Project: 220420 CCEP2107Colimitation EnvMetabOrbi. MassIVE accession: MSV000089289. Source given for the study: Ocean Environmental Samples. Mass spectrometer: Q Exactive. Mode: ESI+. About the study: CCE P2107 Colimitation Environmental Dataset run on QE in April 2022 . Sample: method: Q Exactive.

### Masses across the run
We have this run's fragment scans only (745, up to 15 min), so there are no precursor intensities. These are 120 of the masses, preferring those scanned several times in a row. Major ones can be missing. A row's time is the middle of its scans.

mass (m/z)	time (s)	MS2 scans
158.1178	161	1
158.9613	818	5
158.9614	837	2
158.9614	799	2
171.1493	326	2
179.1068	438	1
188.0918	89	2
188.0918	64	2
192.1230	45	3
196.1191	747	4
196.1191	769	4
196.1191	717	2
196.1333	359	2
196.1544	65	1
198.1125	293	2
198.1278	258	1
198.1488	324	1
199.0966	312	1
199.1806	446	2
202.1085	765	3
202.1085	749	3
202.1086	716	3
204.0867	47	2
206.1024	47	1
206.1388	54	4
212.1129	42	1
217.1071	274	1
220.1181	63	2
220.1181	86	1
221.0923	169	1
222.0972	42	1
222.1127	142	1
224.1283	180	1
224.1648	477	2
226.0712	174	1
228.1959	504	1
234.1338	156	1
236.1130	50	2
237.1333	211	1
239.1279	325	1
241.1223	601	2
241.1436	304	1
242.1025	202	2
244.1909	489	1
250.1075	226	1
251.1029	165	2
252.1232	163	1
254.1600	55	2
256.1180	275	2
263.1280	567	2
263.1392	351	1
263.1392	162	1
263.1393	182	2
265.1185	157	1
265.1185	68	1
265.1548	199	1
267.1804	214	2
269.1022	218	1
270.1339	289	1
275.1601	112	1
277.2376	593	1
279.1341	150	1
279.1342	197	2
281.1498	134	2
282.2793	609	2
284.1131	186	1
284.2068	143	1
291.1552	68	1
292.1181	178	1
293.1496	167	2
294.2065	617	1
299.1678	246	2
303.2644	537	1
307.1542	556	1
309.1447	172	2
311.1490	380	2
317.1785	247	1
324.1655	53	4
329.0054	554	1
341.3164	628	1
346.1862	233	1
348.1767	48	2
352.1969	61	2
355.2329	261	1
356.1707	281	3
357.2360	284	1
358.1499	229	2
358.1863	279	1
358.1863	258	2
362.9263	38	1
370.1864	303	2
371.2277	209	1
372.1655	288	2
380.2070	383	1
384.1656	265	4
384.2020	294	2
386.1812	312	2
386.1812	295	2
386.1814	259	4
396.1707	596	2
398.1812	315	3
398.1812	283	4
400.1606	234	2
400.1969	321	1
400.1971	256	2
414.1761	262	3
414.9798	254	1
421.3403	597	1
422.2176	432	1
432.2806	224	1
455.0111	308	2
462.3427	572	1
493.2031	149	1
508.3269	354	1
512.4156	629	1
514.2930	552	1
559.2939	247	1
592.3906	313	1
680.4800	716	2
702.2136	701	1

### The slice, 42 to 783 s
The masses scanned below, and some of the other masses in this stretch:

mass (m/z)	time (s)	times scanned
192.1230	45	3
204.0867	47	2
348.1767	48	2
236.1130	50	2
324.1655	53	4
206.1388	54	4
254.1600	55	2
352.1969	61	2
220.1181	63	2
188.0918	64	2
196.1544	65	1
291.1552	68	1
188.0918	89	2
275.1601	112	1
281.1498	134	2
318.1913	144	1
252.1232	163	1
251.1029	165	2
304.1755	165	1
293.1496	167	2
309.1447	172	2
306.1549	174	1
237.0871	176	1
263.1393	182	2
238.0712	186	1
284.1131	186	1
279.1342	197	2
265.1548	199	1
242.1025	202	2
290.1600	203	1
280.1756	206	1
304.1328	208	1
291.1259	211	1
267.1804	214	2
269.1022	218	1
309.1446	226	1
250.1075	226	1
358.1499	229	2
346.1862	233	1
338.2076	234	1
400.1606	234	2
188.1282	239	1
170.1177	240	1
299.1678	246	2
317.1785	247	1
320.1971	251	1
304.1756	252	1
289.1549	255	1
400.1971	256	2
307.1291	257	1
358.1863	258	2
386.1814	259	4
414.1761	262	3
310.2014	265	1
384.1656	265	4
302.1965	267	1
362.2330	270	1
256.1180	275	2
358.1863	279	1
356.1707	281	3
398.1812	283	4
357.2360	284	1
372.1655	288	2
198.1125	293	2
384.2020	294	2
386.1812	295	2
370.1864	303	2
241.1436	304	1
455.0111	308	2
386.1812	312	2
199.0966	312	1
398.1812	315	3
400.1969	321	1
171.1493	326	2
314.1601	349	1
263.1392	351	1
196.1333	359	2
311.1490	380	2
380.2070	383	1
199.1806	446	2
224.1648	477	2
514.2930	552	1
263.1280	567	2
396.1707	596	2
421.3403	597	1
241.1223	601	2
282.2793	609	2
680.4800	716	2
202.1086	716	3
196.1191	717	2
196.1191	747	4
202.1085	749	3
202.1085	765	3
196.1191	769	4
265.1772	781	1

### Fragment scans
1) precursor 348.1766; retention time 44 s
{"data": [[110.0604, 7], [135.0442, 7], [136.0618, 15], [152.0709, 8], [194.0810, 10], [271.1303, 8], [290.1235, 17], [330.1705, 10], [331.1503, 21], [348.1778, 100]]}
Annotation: Tentative composition C14H26N3O7+. A better scan would help confirm this.

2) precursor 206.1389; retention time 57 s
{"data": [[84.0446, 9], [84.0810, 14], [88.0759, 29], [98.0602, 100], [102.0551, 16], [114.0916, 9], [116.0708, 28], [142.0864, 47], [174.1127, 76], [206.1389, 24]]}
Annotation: Composition C9H20NO4+; not identified further. A better scan would help confirm this. (p = 0.98).
Assigned peaks:
- m/z 206.1389 precursor
- m/z 174.1127 C8H16NO3+ loss of CH4O
- m/z 142.0864 C7H12NO2+
- m/z 116.0708 C5H10NO2+ loss of C4H10O2
- m/z 114.0916 C6H12NO+ loss of C3H8O3
- m/z 102.0551 C4H8NO2+
- m/z 98.0602 C5H8NO+
- m/z 88.0759 C4H10NO+
- m/z 84.0810 C5H10N+
- m/z 84.0446 C4H6NO+

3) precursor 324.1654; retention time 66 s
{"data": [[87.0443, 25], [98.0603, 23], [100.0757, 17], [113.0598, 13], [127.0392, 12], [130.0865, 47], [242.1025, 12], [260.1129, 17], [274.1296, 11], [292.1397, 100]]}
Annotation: Tentative composition C13H26NO8+. (p = 0.69).
Assigned peaks:
- m/z 292.1397 C12H22NO7+ loss of CH4O
- m/z 274.1296 C12H20NO6+
- m/z 260.1129 C11H18NO6+
- m/z 242.1025 C11H16NO5+
- m/z 130.0865 C6H12NO2+
- m/z 127.0392 C6H7O3+
- m/z 113.0598 C6H9O2+
- m/z 100.0757 C5H10NO+
- m/z 98.0603 C5H8NO+
- m/z 87.0443 C4H7O2+

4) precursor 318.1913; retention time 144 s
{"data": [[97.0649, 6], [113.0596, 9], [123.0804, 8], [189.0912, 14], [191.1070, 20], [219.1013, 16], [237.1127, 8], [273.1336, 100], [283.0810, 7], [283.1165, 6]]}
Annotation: Tentative composition C15H28NO6+. (p = 0.71).
Assigned peaks:
- m/z 273.1336 C13H21O6+ loss of C2H7N
- m/z 237.1127 C13H17O4+
- m/z 219.1013 C13H15O3+
- m/z 191.1070 C12H15O2+
- m/z 189.0912 C12H13O2+
- m/z 123.0804 C8H11O+
- m/z 113.0596 C6H9O2+
- m/z 97.0649 C6H9O+

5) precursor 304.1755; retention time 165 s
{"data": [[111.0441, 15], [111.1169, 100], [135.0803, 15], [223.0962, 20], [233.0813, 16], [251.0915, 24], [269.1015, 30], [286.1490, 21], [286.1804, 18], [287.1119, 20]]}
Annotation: Low-mass fragments fit 111.1169 C8H15+, 111.0441 C6H7O2+. Ranked ion formulas (unconfirmed): C14H26NO6+, score 0.26. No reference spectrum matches.

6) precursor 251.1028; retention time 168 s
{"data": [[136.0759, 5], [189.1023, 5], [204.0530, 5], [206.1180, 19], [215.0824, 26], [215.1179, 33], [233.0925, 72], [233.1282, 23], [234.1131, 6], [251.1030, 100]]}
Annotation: Tentative composition C12H15N2O4+. (p = 0.82).
Assigned peaks:
- m/z 251.1030 precursor
- m/z 233.0925 C12H13N2O3+ loss of H2O
- m/z 215.0824 C12H11N2O2+ loss of 2 H2O
- m/z 189.1023 C11H13N2O+ loss of CH2O3
- m/z 136.0759 C8H10NO+

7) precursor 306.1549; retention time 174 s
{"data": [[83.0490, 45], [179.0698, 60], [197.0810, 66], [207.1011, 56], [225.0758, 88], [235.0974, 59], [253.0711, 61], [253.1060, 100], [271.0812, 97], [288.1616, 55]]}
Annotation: Tentative composition C13H24NO7+. (p = 0.58).
Assigned peaks:
- m/z 235.0974 C13H15O4+
- m/z 225.0758 C11H13O5+
- m/z 207.1011 C12H15O3+
- m/z 197.0810 C10H13O4+
- m/z 179.0698 C10H11O3+
- m/z 83.0490 C5H7O+

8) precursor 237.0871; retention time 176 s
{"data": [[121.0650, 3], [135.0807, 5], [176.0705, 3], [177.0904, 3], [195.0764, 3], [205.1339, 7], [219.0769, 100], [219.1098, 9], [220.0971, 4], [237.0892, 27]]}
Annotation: Tentatively 3,5-Diacetamidobenzoic acid, CC(=O)Nc1cc(NC(C)=O)cc(C(=O)O)c1 (C11H12N2O4, [M+H]+). (p = 0.50).
Assigned peaks:
- m/z 237.0892 precursor
- m/z 219.0769 C11H11N2O3+ loss of H2O
- m/z 135.0807 C9H11O+
Chance of each structure for C11H12N2O4 [M+H]+:
- 3,5-Diacetamidobenzoic acid, CC(=O)Nc1cc(NC(C)=O)cc(C(=O)O)c1 50%
- none of these 50%

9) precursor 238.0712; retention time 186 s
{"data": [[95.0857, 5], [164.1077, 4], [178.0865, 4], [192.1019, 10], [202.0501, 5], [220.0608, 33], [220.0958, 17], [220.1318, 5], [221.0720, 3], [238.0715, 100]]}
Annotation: Tentative composition C11H12NO5+.

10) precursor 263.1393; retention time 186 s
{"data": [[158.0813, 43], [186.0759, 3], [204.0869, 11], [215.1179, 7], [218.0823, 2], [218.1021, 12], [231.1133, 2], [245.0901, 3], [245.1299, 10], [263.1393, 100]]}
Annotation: Ion C14H19N2O3+, likely [M+H]+ of C14H18N2O3; structure open. (p = 0.80).
Assigned peaks:
- m/z 263.1393 precursor
- m/z 231.1133 C13H15N2O2+ loss of CH4O
- m/z 218.0823 C12H12NO3+ loss of C2H7N
- m/z 215.1179 C13H15N2O+ loss of CH4O2
- m/z 158.0813 C7H12NO3+

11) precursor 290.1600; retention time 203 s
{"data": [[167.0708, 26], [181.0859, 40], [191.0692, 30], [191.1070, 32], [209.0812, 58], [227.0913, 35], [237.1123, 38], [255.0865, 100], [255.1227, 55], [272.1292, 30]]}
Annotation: Tentative composition C13H24NO6+. This spectrum alone may not be enough to confirm it.

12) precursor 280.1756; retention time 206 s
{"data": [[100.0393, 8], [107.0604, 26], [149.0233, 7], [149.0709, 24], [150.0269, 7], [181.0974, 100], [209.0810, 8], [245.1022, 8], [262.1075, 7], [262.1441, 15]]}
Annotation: Tentative composition C12H26NO6+. This ion alone may not settle the call.

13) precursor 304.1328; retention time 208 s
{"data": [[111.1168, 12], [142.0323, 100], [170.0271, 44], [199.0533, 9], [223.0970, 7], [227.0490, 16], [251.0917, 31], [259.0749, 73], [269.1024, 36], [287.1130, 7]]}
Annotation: Neutral losses: C2H7N to 259.0749. Ranked ion formulas (unconfirmed): C12H22N3O4S+, score 0.63. If right, neutral C12H21N3O4S, [M+H]+. If C12H22N3O4S+: assigned ions: 259.0749 C10H15N2O4S+, 227.0490 C9H11N2O3S+, 199.0533 C8H11N2O2S+, 170.0271 C7H8NO2S+, 142.0323 C6H8NOS+, 111.1168 C8H15+. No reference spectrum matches.

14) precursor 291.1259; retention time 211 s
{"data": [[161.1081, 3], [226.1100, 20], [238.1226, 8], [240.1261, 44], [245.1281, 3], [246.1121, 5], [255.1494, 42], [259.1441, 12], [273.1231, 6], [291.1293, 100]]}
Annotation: Neutral losses: HCl to 255.1494. Ranked ion formulas (unconfirmed): C16H20ClN2O+, score 0.66. If right, neutral C16H19ClN2O, [M+H]+. If C16H20ClN2O+: fragment formulas: 255.1494 C16H19N2O+, 161.1081 C10H13N2+. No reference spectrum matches.

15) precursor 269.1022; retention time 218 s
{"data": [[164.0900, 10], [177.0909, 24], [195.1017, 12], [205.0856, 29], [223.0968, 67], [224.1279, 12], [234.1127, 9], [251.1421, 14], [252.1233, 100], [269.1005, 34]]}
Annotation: Ion C13H17O6+, likely [M+H]+ of C13H16O6; structure open. (p = 0.83).
Assigned peaks:
- m/z 269.1005 precursor
- m/z 223.0968 C12H15O4+ loss of CH2O2
- m/z 205.0856 C12H13O3+ loss of CH2O2 + H2O
- m/z 195.1017 C11H15O3+ loss of C2H2O3
- m/z 177.0909 C11H13O2+ loss of C2H4O4

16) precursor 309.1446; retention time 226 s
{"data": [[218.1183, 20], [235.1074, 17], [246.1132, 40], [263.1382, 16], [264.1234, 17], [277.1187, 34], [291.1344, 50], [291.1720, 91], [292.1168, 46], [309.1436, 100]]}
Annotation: Composition C15H21N2O5+; not identified further. (p = 0.99).
Assigned peaks:
- m/z 309.1436 precursor
- m/z 291.1344 C15H19N2O4+ loss of H2O
- m/z 277.1187 C14H17N2O4+ loss of CH4O
- m/z 264.1234 C14H18NO4+ loss of CH3NO
- m/z 246.1132 C14H16NO3+ loss of CH5NO2
- m/z 235.1074 C12H15N2O3+ loss of C3H6O2
- m/z 218.1183 C13H16NO2+ loss of C2H5NO3

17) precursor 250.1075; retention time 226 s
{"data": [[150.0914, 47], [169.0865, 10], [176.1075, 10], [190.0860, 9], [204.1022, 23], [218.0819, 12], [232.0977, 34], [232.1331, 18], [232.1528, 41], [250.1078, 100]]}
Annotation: Ion C13H16NO4+, likely [M+H]+ of C13H15NO4; structure open. (p = 0.84).
Assigned peaks:
- m/z 250.1078 precursor
- m/z 232.0977 C13H14NO3+ loss of H2O
- m/z 218.0819 C12H12NO3+ loss of CH4O
- m/z 204.1022 C12H14NO2+ loss of CH2O2
- m/z 190.0860 C11H12NO2+ loss of C2H4O2
- m/z 176.1075 C11H14NO+ loss of C2H2O3
- m/z 169.0865 C9H13O3+ loss of C4H3NO
- m/z 150.0914 C9H12NO+

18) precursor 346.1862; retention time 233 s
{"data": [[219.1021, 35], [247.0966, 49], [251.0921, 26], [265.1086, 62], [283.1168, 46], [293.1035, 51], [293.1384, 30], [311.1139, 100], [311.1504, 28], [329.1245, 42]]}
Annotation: Likely calcium adduct ion: CaC11H31N4O4Na+. (p = 0.60)

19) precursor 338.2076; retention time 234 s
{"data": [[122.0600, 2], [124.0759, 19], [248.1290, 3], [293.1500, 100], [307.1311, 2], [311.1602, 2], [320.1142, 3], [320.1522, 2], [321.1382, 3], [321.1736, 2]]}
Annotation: Neutral losses: C2H7N to 293.1500. Ranked ion formulas (unconfirmed): C17H28N3O4+, score 0.69. If right, neutral C17H27N3O4, [M+H]+. If C17H28N3O4+: peaks explained: 293.1500 C15H21N2O4+, 124.0759 C7H10NO+. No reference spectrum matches.

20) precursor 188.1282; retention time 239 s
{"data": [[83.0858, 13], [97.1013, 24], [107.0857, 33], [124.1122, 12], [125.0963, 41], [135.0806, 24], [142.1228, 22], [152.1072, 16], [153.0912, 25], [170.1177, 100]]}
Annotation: Tentatively 9-amino-9-oxononanoic acid, NC(=O)CCCCCCCC(=O)O (C9H17NO3, [M+H]+). (p = 0.53).
Assigned peaks:
- m/z 170.1177 C9H16NO2+ loss of H2O
- m/z 153.0912 C9H13O2+ loss of H2O + NH3
- m/z 152.1072 C9H14NO+ loss of 2 H2O
- m/z 142.1228 C8H16NO+ loss of CH2O2
- m/z 135.0806 C9H11O+ loss of 2 H2O + NH3
- m/z 125.0963 C8H13O+ loss of CH5NO2
- m/z 124.1122 C8H14N+ loss of CH2O2 + H2O
- m/z 107.0857 C8H11+
- m/z 97.1013 C7H13+ loss of C2H5NO3
- m/z 83.0858 C6H11+
Chance of each structure for C9H17NO3 [M+H]+:
- 9-amino-9-oxononanoic acid, NC(=O)CCCCCCCC(=O)O 53%
- 8-amino-7-oxononanoic acid, CC(N)C(=O)CCCCCC(=O)O 7%
- 8-amino-2-methyl-8-oxooctanoic acid, CC(CCCCCC(N)=O)C(=O)O 5%
- none of these 35%

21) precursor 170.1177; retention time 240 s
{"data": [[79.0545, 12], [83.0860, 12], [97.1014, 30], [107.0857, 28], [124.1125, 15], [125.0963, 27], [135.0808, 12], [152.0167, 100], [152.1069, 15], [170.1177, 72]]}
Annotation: Appears at about the same time as scan 20, and together they fit one molecule, C9H17NO3, as [M+H]+ there and [M+H-H2O]+ here. The ion is then C9H16NO2+.
Assigned peaks:
- m/z 170.1177 precursor
- m/z 152.1069 C9H14NO+ loss of H2O
- m/z 135.0808 C9H11O+ loss of H2O + NH3
- m/z 125.0963 C8H13O+ loss of CH3NO
- m/z 124.1125 C8H14N+ loss of CH2O2
- m/z 107.0857 C8H11+ loss of CH5NO2
- m/z 97.1014 C7H13+ loss of C2H3NO2
- m/z 83.0860 C6H11+ loss of C3H5NO2
- m/z 79.0545 C6H7+ loss of C3H9NO2

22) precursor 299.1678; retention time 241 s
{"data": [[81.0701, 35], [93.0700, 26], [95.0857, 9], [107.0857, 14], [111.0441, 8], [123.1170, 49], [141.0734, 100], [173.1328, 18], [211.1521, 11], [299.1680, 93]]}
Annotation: Ranked ion formulas (unconfirmed): C16H27O3S+, score 0.90. If C16H27O3S+: fragments: 211.1521 C13H23S+, 173.1328 C13H17+, 141.0734 C8H13S+, 123.1170 C9H15+, 111.0441 C6H7O2+, 107.0857 C8H11+, 95.0857 C7H11+, 93.0700 C7H9+, 81.0701 C6H9+. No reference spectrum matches.

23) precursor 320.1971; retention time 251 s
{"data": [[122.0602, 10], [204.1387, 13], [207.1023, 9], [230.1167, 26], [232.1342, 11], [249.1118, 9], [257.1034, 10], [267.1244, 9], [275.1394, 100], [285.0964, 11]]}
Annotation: Tentative composition C17H26N3O3+. This ion alone may not settle the call. (p = 0.62).
Assigned peaks:
- m/z 275.1394 C15H19N2O3+ loss of C2H7N
- m/z 232.1342 C14H18NO2+ loss of C3H8N2O
- m/z 207.1023 C12H15O3+
- m/z 204.1387 C13H18NO+
- m/z 122.0602 C7H8NO+

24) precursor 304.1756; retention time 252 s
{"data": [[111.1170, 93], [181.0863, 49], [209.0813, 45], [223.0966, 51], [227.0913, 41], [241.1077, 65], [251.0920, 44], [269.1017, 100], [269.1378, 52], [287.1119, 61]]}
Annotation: Tentative composition C14H26NO6+. This spectrum alone may not be enough to confirm it. (p = 0.73).
Assigned peaks:
- m/z 269.1378 C14H21O5+ loss of H2O + NH3
- m/z 241.1077 C12H17O5+
- m/z 227.0913 C11H15O5+
- m/z 223.0966 C12H15O4+
- m/z 209.0813 C11H13O4+
- m/z 111.1170 C8H15+

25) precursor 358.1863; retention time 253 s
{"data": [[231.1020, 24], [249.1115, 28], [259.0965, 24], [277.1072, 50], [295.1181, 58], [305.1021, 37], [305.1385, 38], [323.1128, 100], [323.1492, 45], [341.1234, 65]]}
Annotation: Ion C17H28NO7+, likely [M+NH4]+ of C17H24O7; structure open. (p = 0.93).
Assigned peaks:
- m/z 323.1492 C17H23O6+ loss of H2O + NH3
- m/z 305.1385 C17H21O5+ loss of 2 H2O + NH3
- m/z 295.1181 C15H19O6+
- m/z 277.1072 C15H17O5+
- m/z 259.0965 C15H15O4+
- m/z 249.1115 C14H17O4+
- m/z 231.1020 C14H15O3+

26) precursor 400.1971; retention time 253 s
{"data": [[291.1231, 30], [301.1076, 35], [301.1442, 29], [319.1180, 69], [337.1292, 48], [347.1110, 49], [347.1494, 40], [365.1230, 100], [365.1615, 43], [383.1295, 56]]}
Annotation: Ion C19H30NO8+, likely [M+NH4]+ of C19H26O8; structure open. (p = 0.94).
Assigned peaks:
- m/z 347.1494 C19H23O6+ loss of 2 H2O + NH3
- m/z 337.1292 C17H21O7+
- m/z 319.1180 C17H19O6+
- m/z 301.1442 C18H21O4+
- m/z 301.1076 C17H17O5+
- m/z 291.1231 C16H19O5+

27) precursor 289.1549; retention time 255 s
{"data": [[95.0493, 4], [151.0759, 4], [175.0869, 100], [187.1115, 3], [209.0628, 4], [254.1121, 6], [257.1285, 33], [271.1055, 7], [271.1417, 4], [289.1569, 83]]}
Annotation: Neutral losses: CH4O to 257.1285. Ranked ion formulas (unconfirmed): C16H21N2O3+, score 0.90. If right, neutral C16H20N2O3, [M+H]+. If C16H21N2O3+: peaks explained: 257.1285 C15H17N2O2+, 175.0869 C10H11N2O+, 151.0759 C9H11O2+. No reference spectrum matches.

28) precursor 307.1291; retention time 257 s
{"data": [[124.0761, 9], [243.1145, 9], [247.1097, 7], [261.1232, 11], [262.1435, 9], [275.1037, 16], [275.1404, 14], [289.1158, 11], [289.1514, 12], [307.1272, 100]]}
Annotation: Neutral losses: CH4O to 275.1037, CH2O2 to 261.1232. Low-mass fragments fit 124.0761 C7H10NO+. No formula scored well. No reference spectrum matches.

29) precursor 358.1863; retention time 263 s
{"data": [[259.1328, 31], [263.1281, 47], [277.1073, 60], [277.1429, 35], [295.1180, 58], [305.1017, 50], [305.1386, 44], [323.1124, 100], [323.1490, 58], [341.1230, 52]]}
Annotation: Ion C17H28NO7+, likely [M+NH4]+ of C17H24O7; structure open. (p = 0.87).
Assigned peaks:
- m/z 323.1490 C17H23O6+ loss of H2O + NH3
- m/z 305.1386 C17H21O5+ loss of 2 H2O + NH3
- m/z 295.1180 C15H19O6+
- m/z 277.1429 C16H21O4+
- m/z 277.1073 C15H17O5+
- m/z 263.1281 C15H19O4+
- m/z 259.1328 C16H19O3+

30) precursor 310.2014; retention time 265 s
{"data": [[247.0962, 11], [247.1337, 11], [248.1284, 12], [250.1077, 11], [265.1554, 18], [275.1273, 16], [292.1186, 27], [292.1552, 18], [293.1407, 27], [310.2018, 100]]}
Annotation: No formula scored well. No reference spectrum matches.

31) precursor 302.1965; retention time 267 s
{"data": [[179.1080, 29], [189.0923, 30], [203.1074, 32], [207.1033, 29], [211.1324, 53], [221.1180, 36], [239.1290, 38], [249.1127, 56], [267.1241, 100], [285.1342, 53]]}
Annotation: Neutral losses: C3H9NO2 to 211.1324. No formula scored well. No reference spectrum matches.

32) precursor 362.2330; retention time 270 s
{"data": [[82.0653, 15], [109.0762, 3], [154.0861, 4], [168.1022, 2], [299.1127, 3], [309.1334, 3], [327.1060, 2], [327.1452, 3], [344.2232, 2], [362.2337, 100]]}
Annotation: Ion C21H32NO4+, likely [M+H]+ of C21H31NO4; structure open. (p = 0.87).
Assigned peaks:
- m/z 362.2337 precursor
- m/z 344.2232 C21H30NO3+ loss of H2O
- m/z 168.1022 C9H14NO2+
- m/z 154.0861 C8H12NO2+
- m/z 82.0653 C5H8N+

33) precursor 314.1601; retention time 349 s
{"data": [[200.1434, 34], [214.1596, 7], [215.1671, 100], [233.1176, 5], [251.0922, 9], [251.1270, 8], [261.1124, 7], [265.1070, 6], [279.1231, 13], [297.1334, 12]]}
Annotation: Tentative composition C15H24NO6+.

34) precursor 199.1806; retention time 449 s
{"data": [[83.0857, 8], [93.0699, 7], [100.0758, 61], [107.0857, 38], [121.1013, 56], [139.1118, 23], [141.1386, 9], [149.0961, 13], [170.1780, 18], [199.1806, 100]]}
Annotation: Ion C11H23N2O+, likely [M+H]+ of C11H22N2O; structure open. (p = 0.85).
Assigned peaks:
- m/z 199.1806 precursor
- m/z 141.1386 C8H17N2+ loss of C3H6O
- m/z 139.1118 C9H15O+ loss of C2H8N2
- m/z 121.1013 C9H13+
- m/z 107.0857 C8H11+
- m/z 100.0758 C5H10NO+ loss of C6H13N
- m/z 93.0699 C7H9+
- m/z 83.0857 C6H11+

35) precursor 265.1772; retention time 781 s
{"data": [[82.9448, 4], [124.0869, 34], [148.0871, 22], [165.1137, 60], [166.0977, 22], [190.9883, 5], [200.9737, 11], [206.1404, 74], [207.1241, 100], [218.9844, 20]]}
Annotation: Low-mass fragments fit 166.0977 C8H12N3O+, 165.1137 C8H13N4+, 148.0871 C8H10N3+, 124.0869 C6H10N3+. Ranked ion formulas (unconfirmed): C12H21N6O+, score 0.46. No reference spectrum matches.

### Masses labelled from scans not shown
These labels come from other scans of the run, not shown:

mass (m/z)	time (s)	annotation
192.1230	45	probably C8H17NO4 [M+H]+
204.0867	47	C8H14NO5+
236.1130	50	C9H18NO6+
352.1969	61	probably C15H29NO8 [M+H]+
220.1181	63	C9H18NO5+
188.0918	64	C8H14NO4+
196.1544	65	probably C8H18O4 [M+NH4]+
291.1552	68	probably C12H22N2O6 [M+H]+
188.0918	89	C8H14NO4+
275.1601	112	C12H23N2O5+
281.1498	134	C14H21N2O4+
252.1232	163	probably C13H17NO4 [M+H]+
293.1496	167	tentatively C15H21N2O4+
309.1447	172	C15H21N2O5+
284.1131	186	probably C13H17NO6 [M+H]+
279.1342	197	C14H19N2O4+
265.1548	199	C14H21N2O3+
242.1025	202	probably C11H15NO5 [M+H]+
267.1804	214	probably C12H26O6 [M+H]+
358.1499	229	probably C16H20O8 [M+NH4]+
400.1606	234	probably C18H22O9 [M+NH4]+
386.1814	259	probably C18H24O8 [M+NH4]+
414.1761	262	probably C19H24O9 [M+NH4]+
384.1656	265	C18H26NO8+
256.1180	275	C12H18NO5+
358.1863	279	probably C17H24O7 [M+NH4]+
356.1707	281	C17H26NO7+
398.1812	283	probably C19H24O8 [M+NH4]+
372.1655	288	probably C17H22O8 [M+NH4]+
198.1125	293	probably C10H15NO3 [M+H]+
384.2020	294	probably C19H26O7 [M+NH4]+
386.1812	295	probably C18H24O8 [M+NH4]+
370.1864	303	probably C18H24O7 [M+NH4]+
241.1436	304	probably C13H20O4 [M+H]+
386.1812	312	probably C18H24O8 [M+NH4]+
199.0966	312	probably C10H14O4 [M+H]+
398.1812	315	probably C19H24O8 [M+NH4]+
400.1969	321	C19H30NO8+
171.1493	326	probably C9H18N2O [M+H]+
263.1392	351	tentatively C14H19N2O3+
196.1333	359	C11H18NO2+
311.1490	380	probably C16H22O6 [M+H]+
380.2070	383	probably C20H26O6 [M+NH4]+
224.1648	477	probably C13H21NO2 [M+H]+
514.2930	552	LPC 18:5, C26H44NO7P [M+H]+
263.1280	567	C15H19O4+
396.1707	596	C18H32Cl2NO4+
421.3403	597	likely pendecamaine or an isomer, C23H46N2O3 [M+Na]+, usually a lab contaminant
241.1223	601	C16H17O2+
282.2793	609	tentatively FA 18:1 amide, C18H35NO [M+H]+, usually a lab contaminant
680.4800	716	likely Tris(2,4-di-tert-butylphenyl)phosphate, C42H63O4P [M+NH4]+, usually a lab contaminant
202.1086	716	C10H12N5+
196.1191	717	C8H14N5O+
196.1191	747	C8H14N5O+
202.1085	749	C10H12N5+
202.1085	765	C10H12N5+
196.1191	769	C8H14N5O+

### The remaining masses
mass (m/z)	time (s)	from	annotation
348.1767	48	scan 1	tentatively C14H26N3O7+
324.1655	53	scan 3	tentatively C13H26NO8+
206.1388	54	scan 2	probably C9H20NO4+
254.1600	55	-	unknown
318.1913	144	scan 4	tentatively C15H28NO6+
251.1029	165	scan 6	tentatively C12H15N2O4+
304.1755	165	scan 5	unknown
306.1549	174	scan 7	tentatively C13H24NO7+
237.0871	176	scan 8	tentatively 3,5-Diacetamidobenzoic acid, C11H12N2O4 [M+H]+
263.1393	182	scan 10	probably C14H18N2O3 [M+H]+
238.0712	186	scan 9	tentatively C11H12NO5+
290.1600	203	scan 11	tentatively C13H24NO6+
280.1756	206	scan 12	tentatively C12H26NO6+
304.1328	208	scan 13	unknown
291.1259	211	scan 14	unknown
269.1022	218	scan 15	probably C13H16O6 [M+H]+
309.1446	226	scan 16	C15H21N2O5+
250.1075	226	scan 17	probably C13H15NO4 [M+H]+
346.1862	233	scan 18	probably a calcium adduct ion
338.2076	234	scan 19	unknown
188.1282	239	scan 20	tentatively 9-amino-9-oxononanoic acid, C9H17NO3 [M+H]+
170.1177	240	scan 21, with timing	probably [M+H-H2O]+ of the molecule that gives 188.1282 (tentatively 9-amino-9-oxononanoic acid)
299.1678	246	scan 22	unknown
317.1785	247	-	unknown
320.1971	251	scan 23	tentatively C17H26N3O3+
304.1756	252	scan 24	tentatively C14H26NO6+
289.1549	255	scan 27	unknown
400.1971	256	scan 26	probably C19H26O8 [M+NH4]+
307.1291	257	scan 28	unknown
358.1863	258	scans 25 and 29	probably C17H24O7 [M+NH4]+
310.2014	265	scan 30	unknown
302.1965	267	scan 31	unknown
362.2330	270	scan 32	probably C21H31NO4 [M+H]+
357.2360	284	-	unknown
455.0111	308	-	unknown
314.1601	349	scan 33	tentatively C15H24NO6+
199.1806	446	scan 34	probably C11H22N2O [M+H]+
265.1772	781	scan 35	unknown

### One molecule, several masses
- At 239 s, 2 masses probably come from one molecule, tentatively 9-amino-9-oxononanoic acid (C9H17NO3): 188.1282 [M+H]+ and 170.1177 [M+H-H2O]+.